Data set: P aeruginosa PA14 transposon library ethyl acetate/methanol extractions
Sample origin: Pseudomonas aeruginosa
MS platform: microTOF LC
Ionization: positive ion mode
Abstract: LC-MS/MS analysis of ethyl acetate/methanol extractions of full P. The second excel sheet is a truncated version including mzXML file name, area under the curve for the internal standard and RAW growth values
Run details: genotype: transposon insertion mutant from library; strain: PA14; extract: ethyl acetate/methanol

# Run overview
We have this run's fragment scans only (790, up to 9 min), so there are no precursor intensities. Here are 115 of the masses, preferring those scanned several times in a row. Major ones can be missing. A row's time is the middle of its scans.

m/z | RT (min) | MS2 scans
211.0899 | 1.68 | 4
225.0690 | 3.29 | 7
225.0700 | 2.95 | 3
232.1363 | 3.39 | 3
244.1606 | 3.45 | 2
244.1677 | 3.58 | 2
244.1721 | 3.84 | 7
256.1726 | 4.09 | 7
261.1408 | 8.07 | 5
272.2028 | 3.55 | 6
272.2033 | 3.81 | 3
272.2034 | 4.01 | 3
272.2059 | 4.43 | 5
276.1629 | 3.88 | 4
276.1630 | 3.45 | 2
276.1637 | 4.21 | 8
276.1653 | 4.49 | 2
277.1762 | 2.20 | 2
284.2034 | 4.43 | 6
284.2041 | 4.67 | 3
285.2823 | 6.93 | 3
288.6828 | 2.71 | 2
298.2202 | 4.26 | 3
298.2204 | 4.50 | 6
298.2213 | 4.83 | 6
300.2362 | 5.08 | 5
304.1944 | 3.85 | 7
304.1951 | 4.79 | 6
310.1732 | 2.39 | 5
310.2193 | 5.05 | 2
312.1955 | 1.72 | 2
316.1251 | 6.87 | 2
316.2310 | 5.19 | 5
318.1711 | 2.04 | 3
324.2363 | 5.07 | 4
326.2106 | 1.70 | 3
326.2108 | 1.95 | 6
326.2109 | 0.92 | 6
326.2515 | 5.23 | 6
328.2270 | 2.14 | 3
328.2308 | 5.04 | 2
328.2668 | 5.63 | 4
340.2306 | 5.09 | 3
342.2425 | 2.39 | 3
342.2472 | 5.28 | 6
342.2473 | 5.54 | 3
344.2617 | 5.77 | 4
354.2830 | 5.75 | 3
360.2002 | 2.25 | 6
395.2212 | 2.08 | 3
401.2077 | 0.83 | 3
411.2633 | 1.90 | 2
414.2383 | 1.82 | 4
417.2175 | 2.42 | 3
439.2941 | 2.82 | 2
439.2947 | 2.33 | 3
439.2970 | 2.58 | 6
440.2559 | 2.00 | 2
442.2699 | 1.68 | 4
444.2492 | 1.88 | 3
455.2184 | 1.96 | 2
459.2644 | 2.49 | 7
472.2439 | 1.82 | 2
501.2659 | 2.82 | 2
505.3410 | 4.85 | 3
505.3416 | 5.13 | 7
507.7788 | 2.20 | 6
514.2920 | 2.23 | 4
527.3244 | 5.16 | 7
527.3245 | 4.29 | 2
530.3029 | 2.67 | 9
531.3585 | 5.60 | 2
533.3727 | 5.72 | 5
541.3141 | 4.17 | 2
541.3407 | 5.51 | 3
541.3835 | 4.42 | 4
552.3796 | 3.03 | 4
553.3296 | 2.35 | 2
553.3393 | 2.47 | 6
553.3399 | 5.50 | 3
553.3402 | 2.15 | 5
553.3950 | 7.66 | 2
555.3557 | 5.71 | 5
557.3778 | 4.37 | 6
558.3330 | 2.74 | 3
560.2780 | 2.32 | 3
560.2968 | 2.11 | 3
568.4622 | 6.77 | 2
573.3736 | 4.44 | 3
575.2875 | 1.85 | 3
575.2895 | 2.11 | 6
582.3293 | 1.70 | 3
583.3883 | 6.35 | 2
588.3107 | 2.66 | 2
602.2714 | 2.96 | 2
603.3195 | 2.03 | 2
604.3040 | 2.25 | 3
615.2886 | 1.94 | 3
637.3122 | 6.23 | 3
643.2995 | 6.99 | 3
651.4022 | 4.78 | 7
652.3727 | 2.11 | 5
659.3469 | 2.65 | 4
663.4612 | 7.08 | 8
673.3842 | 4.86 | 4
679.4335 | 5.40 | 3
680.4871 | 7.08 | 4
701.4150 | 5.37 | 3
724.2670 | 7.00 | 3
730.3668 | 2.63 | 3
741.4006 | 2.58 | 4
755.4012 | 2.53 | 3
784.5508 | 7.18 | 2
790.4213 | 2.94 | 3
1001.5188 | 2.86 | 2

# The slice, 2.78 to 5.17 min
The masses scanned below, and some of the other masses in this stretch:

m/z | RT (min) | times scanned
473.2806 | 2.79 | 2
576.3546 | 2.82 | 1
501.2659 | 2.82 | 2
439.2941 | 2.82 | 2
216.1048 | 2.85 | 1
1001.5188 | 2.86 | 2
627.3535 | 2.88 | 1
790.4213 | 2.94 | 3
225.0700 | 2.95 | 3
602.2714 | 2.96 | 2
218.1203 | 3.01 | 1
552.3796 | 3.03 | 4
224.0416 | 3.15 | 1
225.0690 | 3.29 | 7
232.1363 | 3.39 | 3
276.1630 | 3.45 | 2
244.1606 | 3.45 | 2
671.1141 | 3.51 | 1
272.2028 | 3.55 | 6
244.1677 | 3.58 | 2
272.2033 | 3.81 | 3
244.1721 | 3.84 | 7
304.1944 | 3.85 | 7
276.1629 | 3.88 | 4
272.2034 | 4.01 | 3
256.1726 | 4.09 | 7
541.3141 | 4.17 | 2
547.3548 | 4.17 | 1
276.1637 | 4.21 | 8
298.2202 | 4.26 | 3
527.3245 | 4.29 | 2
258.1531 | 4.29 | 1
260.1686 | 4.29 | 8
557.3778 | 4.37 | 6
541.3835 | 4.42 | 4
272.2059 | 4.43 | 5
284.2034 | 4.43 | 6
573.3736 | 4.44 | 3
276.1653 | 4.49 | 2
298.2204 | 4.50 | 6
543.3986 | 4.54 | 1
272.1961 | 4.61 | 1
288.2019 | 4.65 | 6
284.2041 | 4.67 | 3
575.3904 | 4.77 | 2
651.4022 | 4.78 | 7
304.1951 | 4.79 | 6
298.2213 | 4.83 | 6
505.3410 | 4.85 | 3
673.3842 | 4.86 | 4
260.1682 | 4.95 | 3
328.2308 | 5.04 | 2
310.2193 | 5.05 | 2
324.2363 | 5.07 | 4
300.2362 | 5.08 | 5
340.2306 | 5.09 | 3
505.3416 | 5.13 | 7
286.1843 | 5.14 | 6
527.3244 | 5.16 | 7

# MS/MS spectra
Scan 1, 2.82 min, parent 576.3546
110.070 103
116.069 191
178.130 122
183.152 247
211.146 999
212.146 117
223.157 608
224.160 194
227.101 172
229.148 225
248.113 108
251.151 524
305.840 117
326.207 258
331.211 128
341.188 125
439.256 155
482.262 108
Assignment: Likely formula C28H45N7O6 ([M+H]+, ion C28H46N7O6+). Estimated probability 0.90. Class: Polypeptides. This scan alone may not settle the call.
Peaks:
  178.130: C5H16N5O2+
  110.070: C5H8N3+

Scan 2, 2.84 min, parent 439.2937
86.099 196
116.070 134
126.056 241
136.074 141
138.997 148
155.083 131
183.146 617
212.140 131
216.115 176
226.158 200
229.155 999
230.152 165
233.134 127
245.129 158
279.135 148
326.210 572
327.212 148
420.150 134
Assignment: Likely formula C22H38N4O5 ([M+H]+, ion C22H39N4O5+). Estimated probability 0.88. Class: Polypeptides. This scan alone may not settle the call.
Peaks:
  279.135: C14H19N2O4+
  233.134: C18H17+
  229.155: C11H21N2O3+
  226.158: C16H20N+
  212.140: C10H18N3O2+
  155.083: C7H11N2O2+
  126.056: C6H8NO2+
  116.070: C5H10NO2+

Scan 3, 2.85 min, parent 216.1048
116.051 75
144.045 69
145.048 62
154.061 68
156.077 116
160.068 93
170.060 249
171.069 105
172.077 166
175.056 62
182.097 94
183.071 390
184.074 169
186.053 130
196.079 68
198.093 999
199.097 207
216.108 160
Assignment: Tentative composition C13H14NO2+. This scan alone may not settle the call. Estimated probability 0.52.
Peaks:
  198.093: C13H12NO+
  186.053: C11H8NO2+
  172.077: C11H10NO+
  170.060: C11H8NO+
  144.045: C9H6NO+
  116.051: C8H6N+

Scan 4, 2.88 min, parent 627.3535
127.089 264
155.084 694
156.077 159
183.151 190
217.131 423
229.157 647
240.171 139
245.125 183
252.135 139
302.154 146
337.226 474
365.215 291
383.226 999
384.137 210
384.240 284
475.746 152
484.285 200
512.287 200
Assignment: Likely formula C32H46N6O7 ([M+H]+, ion C32H47N6O7+). Estimated probability 0.75.
Peaks:
  512.287: C27H38N5O5+
  484.285: C27H38N3O5+
  302.154: C21H20NO+
  252.135: C12H18N3O3+
  245.125: C9H17N4O4+
  240.171: C12H22N3O2+
  156.077: C6H10N3O2+
  155.084: C12H11+
Chance of each structure for C32H46N6O7 [M+H]+:
  Isoleucine, L-prolyl-phenylalanyl-prolylglycyl-prolyl-, CCC(C)C(NC(=O)C1CCCN1C(=O)CNC(=O)C1CCCN1C(=O)C(Cc1ccccc1)NC(=O)C1CCCN1)C(=O)O (0.38)
  not listed (0.62)

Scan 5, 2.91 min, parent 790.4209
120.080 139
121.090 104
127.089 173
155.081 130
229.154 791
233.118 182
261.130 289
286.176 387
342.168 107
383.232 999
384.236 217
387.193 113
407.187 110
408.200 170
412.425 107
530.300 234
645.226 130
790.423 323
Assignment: Likely CCC(C)C(NC(=O)C1CCCN1C(=O)CNC(=O)C1CCCN1C(=O)C(Cc1ccccc1)NC(=O)C1CCCN1C(=O)C(N)Cc1ccc(O)cc1)C(=O)O or a close isomer (C41H55N7O9, [M+H]+). Estimated probability 0.71.
Peaks:
  233.118: C14H17O3+
  229.154: C11H21N2O3+
  155.081: C7H11N2O2+
  120.080: C8H10N+

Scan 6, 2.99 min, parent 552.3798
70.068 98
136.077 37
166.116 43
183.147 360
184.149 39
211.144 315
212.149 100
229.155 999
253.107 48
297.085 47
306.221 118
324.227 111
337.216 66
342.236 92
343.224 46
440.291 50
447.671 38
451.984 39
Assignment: Likely formula C28H49N5O6 ([M+H]+, ion C28H50N5O6+). Estimated probability 0.75.
Peaks:
  337.216: C18H29N2O4+
  229.155: C11H21N2O3+
  211.144: C11H19N2O2+
Chance of each structure for C28H49N5O6 [M+H]+:
  CC(C)CC(N)C(=O)N1CCCC1C(=O)NC(CC(C)C)C(=O)N1CCCC1C(=O)NC(CC(C)C)C(=O)O (0.15)
  CCC(C)C(N)C(=O)N1CCCC1C(=O)NC(C(=O)N1CCCC1C(=O)NC(C(=O)O)C(C)CC)C(C)CC (in silico) (0.03)
  not listed (0.82)

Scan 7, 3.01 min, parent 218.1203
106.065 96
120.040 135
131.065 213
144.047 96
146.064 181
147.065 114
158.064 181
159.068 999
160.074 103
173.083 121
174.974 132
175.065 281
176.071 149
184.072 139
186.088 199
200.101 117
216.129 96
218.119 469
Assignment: Tentative composition C13H16NO2+. This scan alone may not settle the call.

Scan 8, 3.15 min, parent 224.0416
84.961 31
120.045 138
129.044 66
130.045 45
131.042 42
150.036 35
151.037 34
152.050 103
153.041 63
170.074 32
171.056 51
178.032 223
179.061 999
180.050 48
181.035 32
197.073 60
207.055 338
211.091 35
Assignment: Likely calcium adduct ion: CaC9H14NOS+. Estimated probability 0.61.

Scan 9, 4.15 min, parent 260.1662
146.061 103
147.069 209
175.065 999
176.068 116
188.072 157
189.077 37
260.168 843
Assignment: Likely formula C16H21NO2 ([M+H]+, ion C16H22NO2+). Estimated probability 0.79.
Peaks:
  188.072: C11H10NO2+
  146.061: C9H8NO+
Chance of each structure for C16H21NO2 [M+H]+:
  2-heptyl-3-hydroxy-4(1H)-Quinolone, CCCCCCCc1nc2ccccc2c(O)c1O (0.26)
  not listed (0.74)

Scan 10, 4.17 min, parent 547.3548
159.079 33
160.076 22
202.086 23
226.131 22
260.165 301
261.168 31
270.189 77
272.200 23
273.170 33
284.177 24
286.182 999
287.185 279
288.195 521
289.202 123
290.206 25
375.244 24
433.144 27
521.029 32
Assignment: Likely formula C17H23NO2 ([2M+H]+, ion C34H47N2O4+). Estimated probability 0.81. Class: Quinolines and derivatives. Another ion of the same compound would help confirm this.
Peaks:
  288.195: C18H26NO2+
  286.182: C18H24NO2+
  260.165: C16H22NO2+

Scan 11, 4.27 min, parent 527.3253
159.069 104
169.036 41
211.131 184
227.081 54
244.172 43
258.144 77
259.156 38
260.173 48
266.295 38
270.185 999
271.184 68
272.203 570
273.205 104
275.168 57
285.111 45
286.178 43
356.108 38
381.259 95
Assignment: [M+Na]+ of C26H48O9; a weak lead is Rha-C10-C10, CCCCCCCC(CC(=O)O)OC(=O)CC(CCCCCCC)OC1OC(C)C(O)C(O)C1O or something close to it. This scan alone may not settle the call. Estimated probability 0.67.
Peaks:
  381.259: C20H38NaO5+
Chance of each structure for C26H48O9 [M+Na]+:
  Rha-C10-C10, CCCCCCCC(CC(=O)O)OC(=O)CC(CCCCCCC)OC1OC(C)C(O)C(O)C1O (0.33)
  CC1OC(OCCCCCCCCCC(=O)OCCCCCCCCCC(=O)O)C(O)C(O)C1O (0.03)
  not listed (0.64)

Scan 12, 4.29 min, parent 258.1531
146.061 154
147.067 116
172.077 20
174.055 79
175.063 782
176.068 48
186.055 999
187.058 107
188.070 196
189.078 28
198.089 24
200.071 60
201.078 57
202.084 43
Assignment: Likely calcium adduct ion: CaC13H25NNa+. Estimated probability 0.64.

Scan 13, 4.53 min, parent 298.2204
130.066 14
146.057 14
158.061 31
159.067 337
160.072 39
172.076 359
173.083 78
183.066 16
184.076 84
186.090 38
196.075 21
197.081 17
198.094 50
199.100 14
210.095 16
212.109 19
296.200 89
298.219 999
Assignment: [M+H]+ of C20H27NO; a weak lead is CCCCCCCCC=CCc1cc(=O)c2ccccc2[nH]1 or something close to it. Estimated probability 0.51. Class: Quinolines and derivatives.
Peaks:
  298.219: C20H28NO+ (precursor)
  212.109: C14H14NO+
  186.090: C12H12NO+
  184.076: C12H10NO+
  172.076: C11H10NO+
  158.061: C10H8NO+

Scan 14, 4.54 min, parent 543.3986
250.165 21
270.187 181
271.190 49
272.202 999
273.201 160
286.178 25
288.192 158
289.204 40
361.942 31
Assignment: Tentative composition C36H51N2O2+. Estimated probability 0.82.
Peaks:
  272.202: C18H26NO+
  270.187: C18H24NO+

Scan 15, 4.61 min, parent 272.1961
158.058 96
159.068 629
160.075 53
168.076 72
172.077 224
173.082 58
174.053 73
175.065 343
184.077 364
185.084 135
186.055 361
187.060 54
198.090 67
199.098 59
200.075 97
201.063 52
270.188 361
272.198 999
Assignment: Likely magnesium adduct ion: MgC13H27N3Na+. Estimated probability 0.73.

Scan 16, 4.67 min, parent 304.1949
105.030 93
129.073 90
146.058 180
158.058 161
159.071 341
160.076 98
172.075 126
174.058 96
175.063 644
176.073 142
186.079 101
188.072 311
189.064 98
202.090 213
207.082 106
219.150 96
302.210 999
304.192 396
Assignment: Tentative composition C18H26NO3+. This scan alone may not settle the call. Some main peaks are unassigned, so the spectrum may be mixed.

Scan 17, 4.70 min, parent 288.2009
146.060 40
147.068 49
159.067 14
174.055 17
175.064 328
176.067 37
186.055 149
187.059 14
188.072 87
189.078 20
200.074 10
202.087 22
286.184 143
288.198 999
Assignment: Likely calcium adduct ion: CaC17H30N+. Estimated probability 0.56.

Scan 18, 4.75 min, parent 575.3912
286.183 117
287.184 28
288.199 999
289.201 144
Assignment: Tentative composition C36H51N2O4+. Another ion of the same compound would help confirm this. Estimated probability 0.62.
Peaks:
  288.199: C18H26NO2+
  286.183: C18H24NO2+

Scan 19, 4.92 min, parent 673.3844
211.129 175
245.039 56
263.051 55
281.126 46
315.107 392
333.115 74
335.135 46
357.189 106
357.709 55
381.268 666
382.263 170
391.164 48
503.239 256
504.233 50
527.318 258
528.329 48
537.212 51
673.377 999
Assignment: [M+Na]+ of C32H58O13; a weak lead is Rha-Rha-C10-C10, CCCCCCCC(CC(=O)O)OC(=O)CC(CCCCCCC)OC1OC(C)C(O)C(O)C1OC1OC(C)C(O)C(O)C1O or something close to it. Estimated probability 0.61. Class: Fatty Acyls.
Peaks:
  673.377: C32H58NaO13+ (precursor)
  527.318: C26H48NaO9+
  391.164: C17H27O10+
  381.268: C22H37O5+
  281.126: C11H21O8+
  211.129: C10H20NaO3+

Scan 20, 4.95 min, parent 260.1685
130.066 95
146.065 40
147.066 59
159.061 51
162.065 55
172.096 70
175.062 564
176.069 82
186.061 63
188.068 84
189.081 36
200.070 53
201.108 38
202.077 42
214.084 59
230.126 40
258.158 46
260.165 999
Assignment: Likely calcium adduct ion: CaC15H26N+. This scan alone may not settle the call. Estimated probability 0.67.

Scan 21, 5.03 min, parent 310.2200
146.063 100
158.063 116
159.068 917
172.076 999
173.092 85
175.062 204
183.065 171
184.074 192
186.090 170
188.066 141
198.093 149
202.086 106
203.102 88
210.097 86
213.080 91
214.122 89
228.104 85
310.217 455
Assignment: Tentative composition C21H28NO+. Estimated probability 0.75.
Peaks:
  310.217: C21H28NO+ (precursor)
  214.122: C14H16NO+
  198.093: C13H12NO+
  186.090: C12H12NO+
  172.076: C11H10NO+

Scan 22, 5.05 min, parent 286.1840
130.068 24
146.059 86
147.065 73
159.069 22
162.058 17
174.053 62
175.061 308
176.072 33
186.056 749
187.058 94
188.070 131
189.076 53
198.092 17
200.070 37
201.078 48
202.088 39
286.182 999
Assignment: Likely calcium adduct ion: CaC15H29NNa+. Estimated probability 0.79.

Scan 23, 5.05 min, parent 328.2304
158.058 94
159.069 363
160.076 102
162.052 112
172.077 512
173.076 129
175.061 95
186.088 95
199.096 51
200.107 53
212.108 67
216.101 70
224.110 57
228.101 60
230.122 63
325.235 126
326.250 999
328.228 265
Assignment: Likely formula C21H29NO2 ([M+H]+, ion C21H30NO2+).

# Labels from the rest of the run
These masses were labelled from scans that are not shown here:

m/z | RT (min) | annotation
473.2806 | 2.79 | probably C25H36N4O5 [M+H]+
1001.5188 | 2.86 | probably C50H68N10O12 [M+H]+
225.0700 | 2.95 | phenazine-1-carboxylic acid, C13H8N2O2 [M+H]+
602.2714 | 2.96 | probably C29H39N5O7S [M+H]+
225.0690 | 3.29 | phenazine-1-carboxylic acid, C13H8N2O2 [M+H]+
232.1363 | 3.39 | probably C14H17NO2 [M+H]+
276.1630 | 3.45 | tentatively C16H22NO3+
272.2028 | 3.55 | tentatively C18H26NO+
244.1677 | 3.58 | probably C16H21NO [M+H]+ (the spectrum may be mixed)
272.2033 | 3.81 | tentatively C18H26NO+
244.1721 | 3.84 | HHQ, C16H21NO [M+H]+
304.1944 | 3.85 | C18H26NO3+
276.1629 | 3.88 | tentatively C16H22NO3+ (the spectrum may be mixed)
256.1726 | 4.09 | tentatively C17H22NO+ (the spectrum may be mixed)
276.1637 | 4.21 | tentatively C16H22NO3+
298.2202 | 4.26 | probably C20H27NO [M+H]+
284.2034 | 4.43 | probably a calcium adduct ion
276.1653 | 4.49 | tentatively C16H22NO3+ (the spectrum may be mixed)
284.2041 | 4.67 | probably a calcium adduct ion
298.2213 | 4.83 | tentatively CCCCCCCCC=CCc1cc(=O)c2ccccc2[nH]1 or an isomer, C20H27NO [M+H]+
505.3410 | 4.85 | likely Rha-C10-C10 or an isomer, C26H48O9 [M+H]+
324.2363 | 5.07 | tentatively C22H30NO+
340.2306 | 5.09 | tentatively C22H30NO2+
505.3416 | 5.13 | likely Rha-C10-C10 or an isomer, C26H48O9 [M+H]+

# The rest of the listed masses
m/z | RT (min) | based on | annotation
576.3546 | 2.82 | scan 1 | probably C28H45N7O6 [M+H]+
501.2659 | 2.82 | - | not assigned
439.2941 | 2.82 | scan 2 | probably C22H38N4O5 [M+H]+
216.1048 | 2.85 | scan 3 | tentatively C13H14NO2+
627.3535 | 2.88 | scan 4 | probably C32H46N6O7 [M+H]+
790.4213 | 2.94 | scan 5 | likely CCC(C)C(NC(=O)C1CCCN1C(=O)CNC(=O)C1CCCN1C(=O)C(Cc1ccccc1)NC(=O)C1CCCN1C(=O)C(N)Cc1ccc(O)cc1)C(=O)O or an isomer, C41H55N7O9 [M+H]+
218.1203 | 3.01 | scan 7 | tentatively C13H16NO2+
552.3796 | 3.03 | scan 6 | probably C28H49N5O6 [M+H]+
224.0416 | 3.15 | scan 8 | probably a calcium adduct ion
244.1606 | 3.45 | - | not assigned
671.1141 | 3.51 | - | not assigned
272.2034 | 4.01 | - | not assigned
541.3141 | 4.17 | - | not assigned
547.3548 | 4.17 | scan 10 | probably C17H23NO2 [2M+H]+
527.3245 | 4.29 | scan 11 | tentatively Rha-C10-C10 or an isomer, C26H48O9 [M+Na]+
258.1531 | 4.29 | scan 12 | probably a calcium adduct ion
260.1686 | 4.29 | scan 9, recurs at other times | probably C16H21NO2 [M+H]+ (perhaps background, or a peak's tail)
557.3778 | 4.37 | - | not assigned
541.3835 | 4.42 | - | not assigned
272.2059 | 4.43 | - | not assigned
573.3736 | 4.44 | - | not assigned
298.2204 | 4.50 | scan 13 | tentatively CCCCCCCCC=CCc1cc(=O)c2ccccc2[nH]1 or an isomer, C20H27NO [M+H]+
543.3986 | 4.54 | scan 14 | tentatively C36H51N2O2+
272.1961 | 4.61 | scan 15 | probably a magnesium adduct ion
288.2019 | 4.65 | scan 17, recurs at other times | probably a calcium adduct ion (perhaps background, or a peak's tail)
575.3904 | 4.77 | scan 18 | tentatively C36H51N2O4+
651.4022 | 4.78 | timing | probably [M+H]+ of the molecule that gives 673.3842 (tentatively Rha-Rha-C10-C10 or an isomer)
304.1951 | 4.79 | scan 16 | tentatively C18H26NO3+ (the spectrum may be mixed)
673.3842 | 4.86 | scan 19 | tentatively Rha-Rha-C10-C10 or an isomer, C32H58O13 [M+Na]+
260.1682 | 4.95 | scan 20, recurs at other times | probably a calcium adduct ion (perhaps background, or a peak's tail)
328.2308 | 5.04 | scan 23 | probably C21H29NO2 [M+H]+
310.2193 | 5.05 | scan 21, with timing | probably [M+H-H2O]+ of the molecule that gives 328.2308 (C21H29NO2)
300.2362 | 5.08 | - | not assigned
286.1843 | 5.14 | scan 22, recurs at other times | probably a calcium adduct ion (perhaps background, or a peak's tail)
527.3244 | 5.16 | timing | probably [M+Na]+ of the molecule that gives 505.3416 (likely Rha-C10-C10 or an isomer)

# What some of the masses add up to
- At 4.86 min, 2 masses probably come from one molecule, tentatively Rha-Rha-C10-C10 or an isomer (C32H58O13): 673.3842 [M+Na]+ and 651.4022 [M+H]+.
- At 5.04 min, 2 masses probably come from one molecule, C21H29NO2: 328.2308 [M+H]+ and 310.2193 [M+H-H2O]+.
- At 5.13 min, 2 masses probably come from one molecule, likely Rha-C10-C10 or an isomer (C26H48O9): 505.3416 [M+H]+ and 527.3244 [M+Na]+.